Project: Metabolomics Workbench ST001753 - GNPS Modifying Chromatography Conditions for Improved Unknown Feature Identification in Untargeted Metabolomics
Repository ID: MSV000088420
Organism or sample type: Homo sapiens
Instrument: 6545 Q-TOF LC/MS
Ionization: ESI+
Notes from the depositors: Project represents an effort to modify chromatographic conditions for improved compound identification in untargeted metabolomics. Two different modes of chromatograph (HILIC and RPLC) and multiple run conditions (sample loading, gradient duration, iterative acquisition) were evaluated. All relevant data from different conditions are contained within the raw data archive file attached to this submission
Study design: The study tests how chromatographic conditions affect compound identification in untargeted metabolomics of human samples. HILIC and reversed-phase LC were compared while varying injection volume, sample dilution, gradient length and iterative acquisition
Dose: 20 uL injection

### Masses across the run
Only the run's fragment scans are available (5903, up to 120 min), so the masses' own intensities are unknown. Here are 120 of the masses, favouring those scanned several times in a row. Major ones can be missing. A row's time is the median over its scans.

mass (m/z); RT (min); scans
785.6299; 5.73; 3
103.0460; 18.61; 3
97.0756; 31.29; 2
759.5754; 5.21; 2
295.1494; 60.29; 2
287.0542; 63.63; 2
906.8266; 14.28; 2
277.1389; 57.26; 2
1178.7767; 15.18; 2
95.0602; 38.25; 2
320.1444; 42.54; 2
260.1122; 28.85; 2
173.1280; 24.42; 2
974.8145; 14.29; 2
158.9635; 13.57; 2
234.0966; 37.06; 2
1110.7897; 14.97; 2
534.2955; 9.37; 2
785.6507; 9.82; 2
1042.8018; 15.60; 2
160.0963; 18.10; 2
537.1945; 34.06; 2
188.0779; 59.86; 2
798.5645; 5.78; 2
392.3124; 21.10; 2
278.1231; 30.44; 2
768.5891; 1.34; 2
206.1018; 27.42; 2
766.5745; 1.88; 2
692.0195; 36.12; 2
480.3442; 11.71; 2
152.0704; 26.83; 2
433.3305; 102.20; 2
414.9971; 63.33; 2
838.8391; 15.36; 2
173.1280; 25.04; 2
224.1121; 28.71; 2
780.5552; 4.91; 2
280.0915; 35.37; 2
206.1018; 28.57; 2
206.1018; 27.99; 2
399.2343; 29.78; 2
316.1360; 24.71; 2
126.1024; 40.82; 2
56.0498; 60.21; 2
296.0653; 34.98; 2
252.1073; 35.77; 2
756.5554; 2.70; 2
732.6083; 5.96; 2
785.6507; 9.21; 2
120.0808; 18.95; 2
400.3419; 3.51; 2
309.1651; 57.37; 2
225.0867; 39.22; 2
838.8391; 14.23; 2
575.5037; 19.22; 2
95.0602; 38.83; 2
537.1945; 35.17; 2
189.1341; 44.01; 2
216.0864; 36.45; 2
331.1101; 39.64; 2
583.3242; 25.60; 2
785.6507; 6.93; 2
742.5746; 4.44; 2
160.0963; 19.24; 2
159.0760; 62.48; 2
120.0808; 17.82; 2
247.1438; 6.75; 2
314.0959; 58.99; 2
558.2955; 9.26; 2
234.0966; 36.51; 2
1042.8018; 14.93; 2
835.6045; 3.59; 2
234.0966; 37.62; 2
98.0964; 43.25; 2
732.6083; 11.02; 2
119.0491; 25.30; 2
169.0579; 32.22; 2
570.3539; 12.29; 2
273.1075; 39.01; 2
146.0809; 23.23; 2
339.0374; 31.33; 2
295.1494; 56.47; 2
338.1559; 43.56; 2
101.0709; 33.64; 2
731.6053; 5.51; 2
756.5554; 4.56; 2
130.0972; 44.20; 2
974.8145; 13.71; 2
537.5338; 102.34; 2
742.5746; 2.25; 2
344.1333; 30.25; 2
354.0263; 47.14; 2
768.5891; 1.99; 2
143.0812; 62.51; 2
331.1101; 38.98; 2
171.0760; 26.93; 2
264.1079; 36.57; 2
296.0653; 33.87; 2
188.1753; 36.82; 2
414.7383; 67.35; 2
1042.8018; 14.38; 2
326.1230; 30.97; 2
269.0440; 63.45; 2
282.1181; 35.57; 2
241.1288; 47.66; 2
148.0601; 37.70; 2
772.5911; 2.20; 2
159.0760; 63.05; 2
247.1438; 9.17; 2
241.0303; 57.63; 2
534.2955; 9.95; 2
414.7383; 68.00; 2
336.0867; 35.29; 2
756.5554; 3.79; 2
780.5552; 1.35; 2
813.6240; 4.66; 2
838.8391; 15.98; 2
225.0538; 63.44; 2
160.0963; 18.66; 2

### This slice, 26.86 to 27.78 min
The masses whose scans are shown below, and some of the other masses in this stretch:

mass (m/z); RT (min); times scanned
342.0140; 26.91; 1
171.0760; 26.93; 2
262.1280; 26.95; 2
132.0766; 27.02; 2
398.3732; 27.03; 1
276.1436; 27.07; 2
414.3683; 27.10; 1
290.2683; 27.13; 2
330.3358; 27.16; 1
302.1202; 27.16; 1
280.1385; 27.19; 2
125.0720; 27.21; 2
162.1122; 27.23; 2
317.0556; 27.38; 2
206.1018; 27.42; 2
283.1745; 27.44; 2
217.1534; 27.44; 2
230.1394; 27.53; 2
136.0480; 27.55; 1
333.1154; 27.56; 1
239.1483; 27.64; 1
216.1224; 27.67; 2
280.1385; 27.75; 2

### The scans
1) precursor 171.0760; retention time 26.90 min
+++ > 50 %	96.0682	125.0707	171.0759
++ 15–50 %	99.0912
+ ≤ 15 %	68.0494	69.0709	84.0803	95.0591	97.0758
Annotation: [M+H]+ of C7H10N2O3; best candidate, uncertain: 1-methyl-5-imidazolelactic acid, Cn1cncc1CC(O)C(=O)O. Class: Azoles.
Assigned peaks: 171.0759 = C7H11N2O3+ (precursor); 125.0707 = C6H9N2O+ (CH2O2 lost); 99.0912 = C5H11N2+ (C2O3 lost); 97.0758 = C5H9N2+ (C2H2O3 lost); 69.0709 = C5H9+; 68.0494 = C4H6N+
Ranked candidates for C7H10N2O3 [M+H]+: 1-methyl-5-imidazolelactic acid, Cn1cncc1CC(O)C(=O)O 54%; 2-hydroxy-3-(1-methylimidazol-4-yl)propanoic acid, Cn1cnc(CC(O)C(=O)O)c1 7%; other 39%

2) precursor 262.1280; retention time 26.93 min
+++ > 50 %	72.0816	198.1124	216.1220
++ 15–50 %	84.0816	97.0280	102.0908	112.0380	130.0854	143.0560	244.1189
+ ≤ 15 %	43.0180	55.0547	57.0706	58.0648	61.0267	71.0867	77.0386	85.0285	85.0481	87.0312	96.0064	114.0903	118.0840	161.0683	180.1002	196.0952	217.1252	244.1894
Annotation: The ion is C11H20NO6+.
Assigned peaks: 244.1189 = C11H18NO5+ (H2O lost); 216.1220 = C10H18NO4+ (CH2O2 lost); 198.1124 = C10H16NO3+ (CH2O2 + H2O lost); 130.0854 = C6H12NO2+; 114.0903 = C6H12NO+; 102.0908 = C5H12NO+; 97.0280 = C5H5O2+; 85.0285 = C4H5O2+; 84.0816 = C5H10N+; 77.0386 = C6H5+; 72.0816 = C4H10N+; 71.0867 = C5H11+; 58.0648 = C3H8N+; 57.0706 = C4H9+; 55.0547 = C4H7+; 43.0180 = C2H3O+
Ranked candidates for C11H21NO7 [M+H-H2O]+: N-(1-Deoxy-1-fructosyl)valine, CC(C)C(NCC1(O)OC(CO)C(O)C1O)C(=O)O 15%; CC(C)C(NCC(=O)C(O)C(O)C(O)CO)C(=O)O 10%; N-(1-deoxy-fructopyranos-1-yl)-valine betaine, CC(C)C(NCC1(O)OCC(O)C(O)C1O)C(=O)O 4%; other 71%

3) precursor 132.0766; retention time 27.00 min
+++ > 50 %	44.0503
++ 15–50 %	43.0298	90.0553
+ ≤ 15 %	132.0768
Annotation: [M+H]+ of C4H9N3O2: Creatine, CN(CC(=O)O)C(=N)N. Class: Carboxylic acids and derivatives.
Assigned peaks: 132.0768 = C4H10N3O2+ (precursor); 90.0553 = C3H8NO2+ (CH2N2 lost); 44.0503 = C2H6N+ (C2H4N2O2 lost)
Ranked candidates for C4H9N3O2 [M+H]+: Creatine, CN(CC(=O)O)C(=N)N 91%; other 9%

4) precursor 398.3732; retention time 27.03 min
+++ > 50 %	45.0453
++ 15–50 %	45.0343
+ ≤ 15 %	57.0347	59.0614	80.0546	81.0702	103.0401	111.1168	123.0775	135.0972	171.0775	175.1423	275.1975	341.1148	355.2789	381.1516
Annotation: Candidate ion formulas, none certain: C23H48N3O2+, score 0.41. By mass alone: 111.1168 C8H15+, 81.0702 C6H9+, 59.0614 C2H7N2+, 57.0347 C3H5O+, 45.0343 C2H5O+.

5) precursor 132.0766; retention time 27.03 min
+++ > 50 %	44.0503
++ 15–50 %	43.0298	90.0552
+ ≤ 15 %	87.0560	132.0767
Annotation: [M+H]+ of C4H9N3O2: Creatine, CN(CC(=O)O)C(=N)N. Class: Carboxylic acids and derivatives.
Assigned peaks: 132.0767 = C4H10N3O2+ (precursor); 90.0552 = C3H8NO2+ (CH2N2 lost); 44.0503 = C2H6N+ (C2H4N2O2 lost)
Ranked candidates for C4H9N3O2 [M+H]+: Creatine, CN(CC(=O)O)C(=N)N 91%; other 9%

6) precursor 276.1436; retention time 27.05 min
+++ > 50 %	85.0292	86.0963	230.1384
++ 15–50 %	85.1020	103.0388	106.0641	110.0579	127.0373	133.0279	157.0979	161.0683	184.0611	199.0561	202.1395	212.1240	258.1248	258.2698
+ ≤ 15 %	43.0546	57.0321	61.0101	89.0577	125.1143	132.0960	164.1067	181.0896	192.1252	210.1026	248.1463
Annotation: C12H22NO6+; most likely C12H21NO6 as [M+H]+. No structure assigned.
Assigned peaks: 230.1384 = C11H20NO4+ (CH2O2 lost); 164.1067 = C10H14NO+; 133.0279 = C8H5O2+; 106.0641 = C7H8N+; 103.0388 = C4H7O3+; 86.0963 = C5H12N+; 85.1020 = C6H13+; 85.0292 = C4H5O2+; 43.0546 = C3H7+

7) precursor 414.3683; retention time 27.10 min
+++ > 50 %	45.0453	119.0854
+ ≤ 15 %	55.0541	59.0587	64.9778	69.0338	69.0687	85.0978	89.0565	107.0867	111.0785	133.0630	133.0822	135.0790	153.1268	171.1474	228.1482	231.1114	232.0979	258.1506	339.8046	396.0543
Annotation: Candidate ion formulas, none certain: C23H48N3O3+, score 0.26. By mass alone: 119.0854 C9H11+, 107.0867 C8H11+, 69.0687 C5H9+, 55.0541 C4H7+.

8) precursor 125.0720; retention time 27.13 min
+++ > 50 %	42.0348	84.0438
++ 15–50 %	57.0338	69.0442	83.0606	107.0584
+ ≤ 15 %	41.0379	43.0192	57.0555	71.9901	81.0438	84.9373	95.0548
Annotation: The ion is C6H9N2O+.
Assigned peaks: 84.0438 = C4H6NO+ (C2H3N lost); 83.0606 = C4H7N2+ (C2H2O lost); 69.0442 = C3H5N2+ (C3H4O lost); 57.0338 = C3H5O+ (C3H4N2 lost); 42.0348 = C2H4N+ (C4H5NO lost); 41.0379 = C3H5+ (C3H4N2O lost)

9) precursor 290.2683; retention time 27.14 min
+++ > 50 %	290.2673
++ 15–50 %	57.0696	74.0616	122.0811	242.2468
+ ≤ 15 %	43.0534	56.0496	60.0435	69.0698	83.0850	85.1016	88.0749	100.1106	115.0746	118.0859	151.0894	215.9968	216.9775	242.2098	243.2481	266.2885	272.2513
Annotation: [M+H]+ of C16H35NO3; a weak lead is N,N-bis(2-hydroxyethyl)dodecan-1-amine oxide, CCCCCCCCCCCC[N+]([O-])(CCO)CCO or something close to it.
Assigned peaks: 290.2673 = C16H36NO3+ (precursor); 242.2468 = C15H32NO+ (CH4O2 lost); 242.2098 = C14H28NO2+; 122.0811 = C4H12NO3+; 118.0859 = C5H12NO2+; 115.0746 = C6H11O2+; 88.0749 = C4H10NO+; 85.1016 = C6H13+; 69.0698 = C5H9+; 60.0435 = C2H6NO+; 57.0696 = C4H9+; 56.0496 = C3H6N+; 43.0534 = C3H7+
Ranked candidates for C16H35NO3 [M+H]+: N,N-bis(2-hydroxyethyl)dodecan-1-amine oxide, CCCCCCCCCCCC[N+]([O-])(CCO)CCO 30%; other 70%

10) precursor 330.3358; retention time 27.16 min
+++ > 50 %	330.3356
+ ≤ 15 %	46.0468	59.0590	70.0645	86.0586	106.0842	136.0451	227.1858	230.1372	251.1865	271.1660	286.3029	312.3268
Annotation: The ion is C20H44NO2+.

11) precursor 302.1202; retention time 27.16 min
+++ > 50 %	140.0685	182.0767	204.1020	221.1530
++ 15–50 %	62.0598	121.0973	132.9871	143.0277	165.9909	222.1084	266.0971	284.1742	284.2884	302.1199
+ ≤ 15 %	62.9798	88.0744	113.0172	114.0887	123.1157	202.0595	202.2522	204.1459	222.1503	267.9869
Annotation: The ion is C11H21NNaO7+. Another ion of the same compound would help confirm this.

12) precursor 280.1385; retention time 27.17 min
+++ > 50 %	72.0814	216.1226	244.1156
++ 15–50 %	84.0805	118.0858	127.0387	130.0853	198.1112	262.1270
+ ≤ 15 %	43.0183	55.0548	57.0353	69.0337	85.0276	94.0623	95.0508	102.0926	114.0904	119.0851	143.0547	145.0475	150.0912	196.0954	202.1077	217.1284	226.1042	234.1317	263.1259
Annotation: C11H22NO7+; most likely C11H21NO7 as [M+H]+. No structure assigned.
Assigned peaks: 262.1270 = C11H20NO6+ (H2O lost); 216.1226 = C10H18NO4+ (CH2O2 + H2O lost); 202.1077 = C9H16NO4+ (C2H6O3 lost); 198.1112 = C10H16NO3+; 196.0954 = C10H14NO3+; 150.0912 = C9H12NO+; 130.0853 = C6H12NO2+; 127.0387 = C6H7O3+; 119.0851 = C9H11+; 118.0858 = C5H12NO2+; 114.0904 = C6H12NO+; 85.0276 = C4H5O2+; 84.0805 = C5H10N+; 72.0814 = C4H10N+; 69.0337 = C4H5O+; 55.0548 = C4H7+; 43.0183 = C2H3O+
Ranked candidates for C11H21NO7 [M+H]+: CC(C)C(NCC(=O)C(O)C(O)C(O)CO)C(=O)O 22%; N-(1-Deoxy-1-fructosyl)valine, CC(C)C(NCC1(O)OC(CO)C(O)C1O)C(=O)O 20%; N-(1-deoxy-fructopyranos-1-yl)-valine betaine, CC(C)C(NCC1(O)OCC(O)C(O)C1O)C(=O)O 19%; CC(C)C(NC(C=O)C(O)C(O)C(O)CO)C(=O)O 8%; other 31%

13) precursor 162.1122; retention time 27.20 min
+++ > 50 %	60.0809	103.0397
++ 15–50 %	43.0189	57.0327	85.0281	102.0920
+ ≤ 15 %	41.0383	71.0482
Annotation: The ion is C7H16NO3+.
Assigned peaks: 103.0397 = C4H7O3+ (C3H9N lost); 102.0920 = C5H12NO+ (C2H4O2 lost); 85.0281 = C4H5O2+; 71.0482 = C4H7O+ (C3H9NO2 lost); 60.0809 = C3H10N+; 57.0327 = C3H5O+; 43.0189 = C2H3O+; 41.0383 = C3H5+

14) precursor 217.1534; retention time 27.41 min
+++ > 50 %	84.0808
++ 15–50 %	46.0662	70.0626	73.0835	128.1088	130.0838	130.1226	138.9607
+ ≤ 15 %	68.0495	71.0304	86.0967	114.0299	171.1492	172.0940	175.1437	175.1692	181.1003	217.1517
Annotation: C10H21N2O3+; most likely C10H20N2O3 as [M+H]+. No structure assigned.
Assigned peaks: 175.1437 = C8H19N2O2+ (C2H2O lost); 171.1492 = C9H19N2O+ (CH2O2 lost); 130.1226 = C7H16NO+ (C3H5NO2 lost); 86.0967 = C5H12N+; 84.0808 = C5H10N+; 68.0495 = C4H6N+; 46.0662 = C2H8N+

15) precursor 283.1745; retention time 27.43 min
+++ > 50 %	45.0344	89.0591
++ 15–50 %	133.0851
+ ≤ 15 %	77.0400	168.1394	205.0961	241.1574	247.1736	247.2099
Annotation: [M+H]+ of C12H26O7; best candidate, uncertain: Hexaethylene glycol, OCCOCCOCCOCCOCCOCCO.
Assigned peaks: 133.0851 = C6H13O3+; 89.0591 = C4H9O2+; 45.0344 = C2H5O+
Ranked candidates for C12H26O7 [M+H]+: Hexaethylene glycol, OCCOCCOCCOCCOCCOCCO 67%; other 33%

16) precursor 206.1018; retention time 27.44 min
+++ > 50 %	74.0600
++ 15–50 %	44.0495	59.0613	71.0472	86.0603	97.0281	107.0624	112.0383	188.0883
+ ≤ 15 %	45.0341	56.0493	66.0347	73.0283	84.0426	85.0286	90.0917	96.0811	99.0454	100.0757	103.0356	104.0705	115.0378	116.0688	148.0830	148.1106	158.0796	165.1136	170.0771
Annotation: C8H16NO5+; most likely C8H15NO5 as [M+H]+. No structure assigned.
Assigned peaks: 115.0378 = C5H7O3+ (C3H9NO2 lost); 112.0383 = C5H6NO2+; 104.0705 = C4H10NO2+; 100.0757 = C5H10NO+; 97.0281 = C5H5O2+; 96.0811 = C6H10N+; 90.0917 = C4H12NO+; 86.0603 = C4H8NO+; 85.0286 = C4H5O2+; 74.0600 = C3H8NO+; 73.0283 = C3H5O2+; 66.0347 = C4H4N+; 56.0493 = C3H6N+; 45.0341 = C2H5O+; 44.0495 = C2H6N+

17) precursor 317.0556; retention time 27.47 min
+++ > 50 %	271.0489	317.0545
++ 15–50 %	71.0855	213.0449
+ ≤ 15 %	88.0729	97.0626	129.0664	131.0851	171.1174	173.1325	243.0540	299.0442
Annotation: Candidate ion formulas, none certain: C10H13N4O6S+, score 0.19. Precursor loses H2O to 299.0442, CH2O2 to 271.0489, C2H2O3 to 243.0540. By mass alone: 71.0855 C5H11+.

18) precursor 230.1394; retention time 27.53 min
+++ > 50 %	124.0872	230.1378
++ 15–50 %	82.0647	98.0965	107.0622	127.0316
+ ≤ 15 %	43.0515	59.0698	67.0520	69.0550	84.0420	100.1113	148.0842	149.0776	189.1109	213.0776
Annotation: Precursor loses C5H8O4 to 98.0965. By mass alone: 100.1113 C6H14N+, 98.0965 C6H12N+, 82.0647 C5H8N+.

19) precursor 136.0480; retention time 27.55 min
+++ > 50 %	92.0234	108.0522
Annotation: The ion is C4H7N3NaO+. Another ion of the same compound would help confirm this.

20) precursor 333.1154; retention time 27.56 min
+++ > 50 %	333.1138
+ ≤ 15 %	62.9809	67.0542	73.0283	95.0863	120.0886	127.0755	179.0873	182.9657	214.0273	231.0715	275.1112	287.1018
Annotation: By mass alone: 95.0863 C7H11+, 73.0283 C3H5O2+, 67.0542 C5H7+.

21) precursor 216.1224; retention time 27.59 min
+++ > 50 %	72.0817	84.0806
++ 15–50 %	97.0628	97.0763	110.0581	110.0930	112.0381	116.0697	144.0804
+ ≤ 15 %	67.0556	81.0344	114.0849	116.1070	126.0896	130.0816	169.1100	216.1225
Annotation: Ion formula probably C10H18NO4+.
Assigned peaks: 216.1225 = C10H18NO4+ (precursor); 144.0804 = C10H10N+; 116.0697 = C5H10NO2+; 112.0381 = C5H6NO2+; 84.0806 = C5H10N+; 81.0344 = C5H5O+; 72.0817 = C4H10N+

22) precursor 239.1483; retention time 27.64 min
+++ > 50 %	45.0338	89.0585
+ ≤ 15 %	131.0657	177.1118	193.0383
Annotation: [M+H]+ of C10H22O6, probably pentaethylene glycol, OCCOCCOCCOCCOCCO. This scan alone may not settle the call.
Assigned peaks: 89.0585 = C4H9O2+ from *CCOCCO; 45.0338 = C2H5O+
Ranked candidates for C10H22O6 [M+H]+: pentaethylene glycol, OCCOCCOCCOCCOCCO 76%; other 24%

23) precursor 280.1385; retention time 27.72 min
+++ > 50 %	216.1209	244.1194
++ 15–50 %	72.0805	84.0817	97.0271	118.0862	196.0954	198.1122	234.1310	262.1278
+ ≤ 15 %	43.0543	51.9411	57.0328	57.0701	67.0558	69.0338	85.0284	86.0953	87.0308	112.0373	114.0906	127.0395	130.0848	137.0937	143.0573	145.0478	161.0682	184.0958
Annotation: C11H22NO7+; most likely C11H21NO7 as [M+H]+. No structure assigned.
Assigned peaks: 262.1278 = C11H20NO6+ (H2O lost); 244.1194 = C11H18NO5+ (2 H2O lost); 198.1122 = C10H16NO3+; 196.0954 = C10H14NO3+; 184.0958 = C9H14NO3+; 127.0395 = C6H7O3+; 118.0862 = C5H12NO2+; 114.0906 = C6H12NO+; 86.0953 = C5H12N+; 85.0284 = C4H5O2+; 84.0817 = C5H10N+; 72.0805 = C4H10N+; 69.0338 = C4H5O+; 57.0701 = C4H9+; 57.0328 = C3H5O+; 43.0543 = C3H7+
Ranked candidates for C11H21NO7 [M+H]+: CC(C)C(NCC(=O)C(O)C(O)C(O)CO)C(=O)O 22%; N-(1-Deoxy-1-fructosyl)valine, CC(C)C(NCC1(O)OC(CO)C(O)C1O)C(=O)O 20%; N-(1-deoxy-fructopyranos-1-yl)-valine betaine, CC(C)C(NCC1(O)OCC(O)C(O)C1O)C(=O)O 19%; CC(C)C(NC(C=O)C(O)C(O)C(O)CO)C(=O)O 8%; other 31%

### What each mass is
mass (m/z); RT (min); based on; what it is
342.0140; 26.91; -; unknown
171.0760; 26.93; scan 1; tentatively 1-methyl-5-imidazolelactic acid, C7H10N2O3 [M+H]+
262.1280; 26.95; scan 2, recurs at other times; C11H20NO6+ (perhaps background, or a peak's tail)
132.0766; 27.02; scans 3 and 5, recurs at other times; Creatine, C4H9N3O2 [M+H]+ (perhaps background, or a peak's tail)
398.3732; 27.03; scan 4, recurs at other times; unknown (perhaps background, or a peak's tail)
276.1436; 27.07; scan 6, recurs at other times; probably C12H21NO6 [M+H]+ (perhaps background, or a peak's tail)
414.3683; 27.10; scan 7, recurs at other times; unknown (perhaps background, or a peak's tail)
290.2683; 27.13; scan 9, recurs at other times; tentatively N,N-bis(2-hydroxyethyl)dodecan-1-amine oxide or an isomer, C16H35NO3 [M+H]+, usually a lab contaminant (perhaps background, or a peak's tail)
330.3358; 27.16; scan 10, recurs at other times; probably C20H44NO2+ (perhaps background, or a peak's tail)
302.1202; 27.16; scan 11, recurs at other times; probably C11H21NNaO7+ (perhaps background, or a peak's tail)
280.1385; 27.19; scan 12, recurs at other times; probably C11H21NO7 [M+H]+ (perhaps background, or a peak's tail)
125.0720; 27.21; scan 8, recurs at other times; C6H9N2O+ (perhaps background, or a peak's tail)
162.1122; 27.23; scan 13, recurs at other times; C7H16NO3+ (perhaps background, or a peak's tail)
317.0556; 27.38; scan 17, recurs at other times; unknown (perhaps background, or a peak's tail)
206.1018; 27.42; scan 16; probably C8H15NO5 [M+H]+
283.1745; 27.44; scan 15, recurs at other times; tentatively Hexaethylene glycol, C12H26O7 [M+H]+, usually a lab contaminant (perhaps background, or a peak's tail)
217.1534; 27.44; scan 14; probably C10H20N2O3 [M+H]+
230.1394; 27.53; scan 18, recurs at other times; unknown (perhaps background, or a peak's tail)
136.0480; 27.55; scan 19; probably C4H7N3NaO+
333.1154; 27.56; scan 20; unknown
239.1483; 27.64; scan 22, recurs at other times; likely pentaethylene glycol, C10H22O6 [M+H]+, usually a lab contaminant (perhaps background, or a peak's tail)
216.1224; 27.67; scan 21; tentatively C10H18NO4+
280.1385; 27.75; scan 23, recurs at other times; probably C11H21NO7 [M+H]+ (perhaps background, or a peak's tail)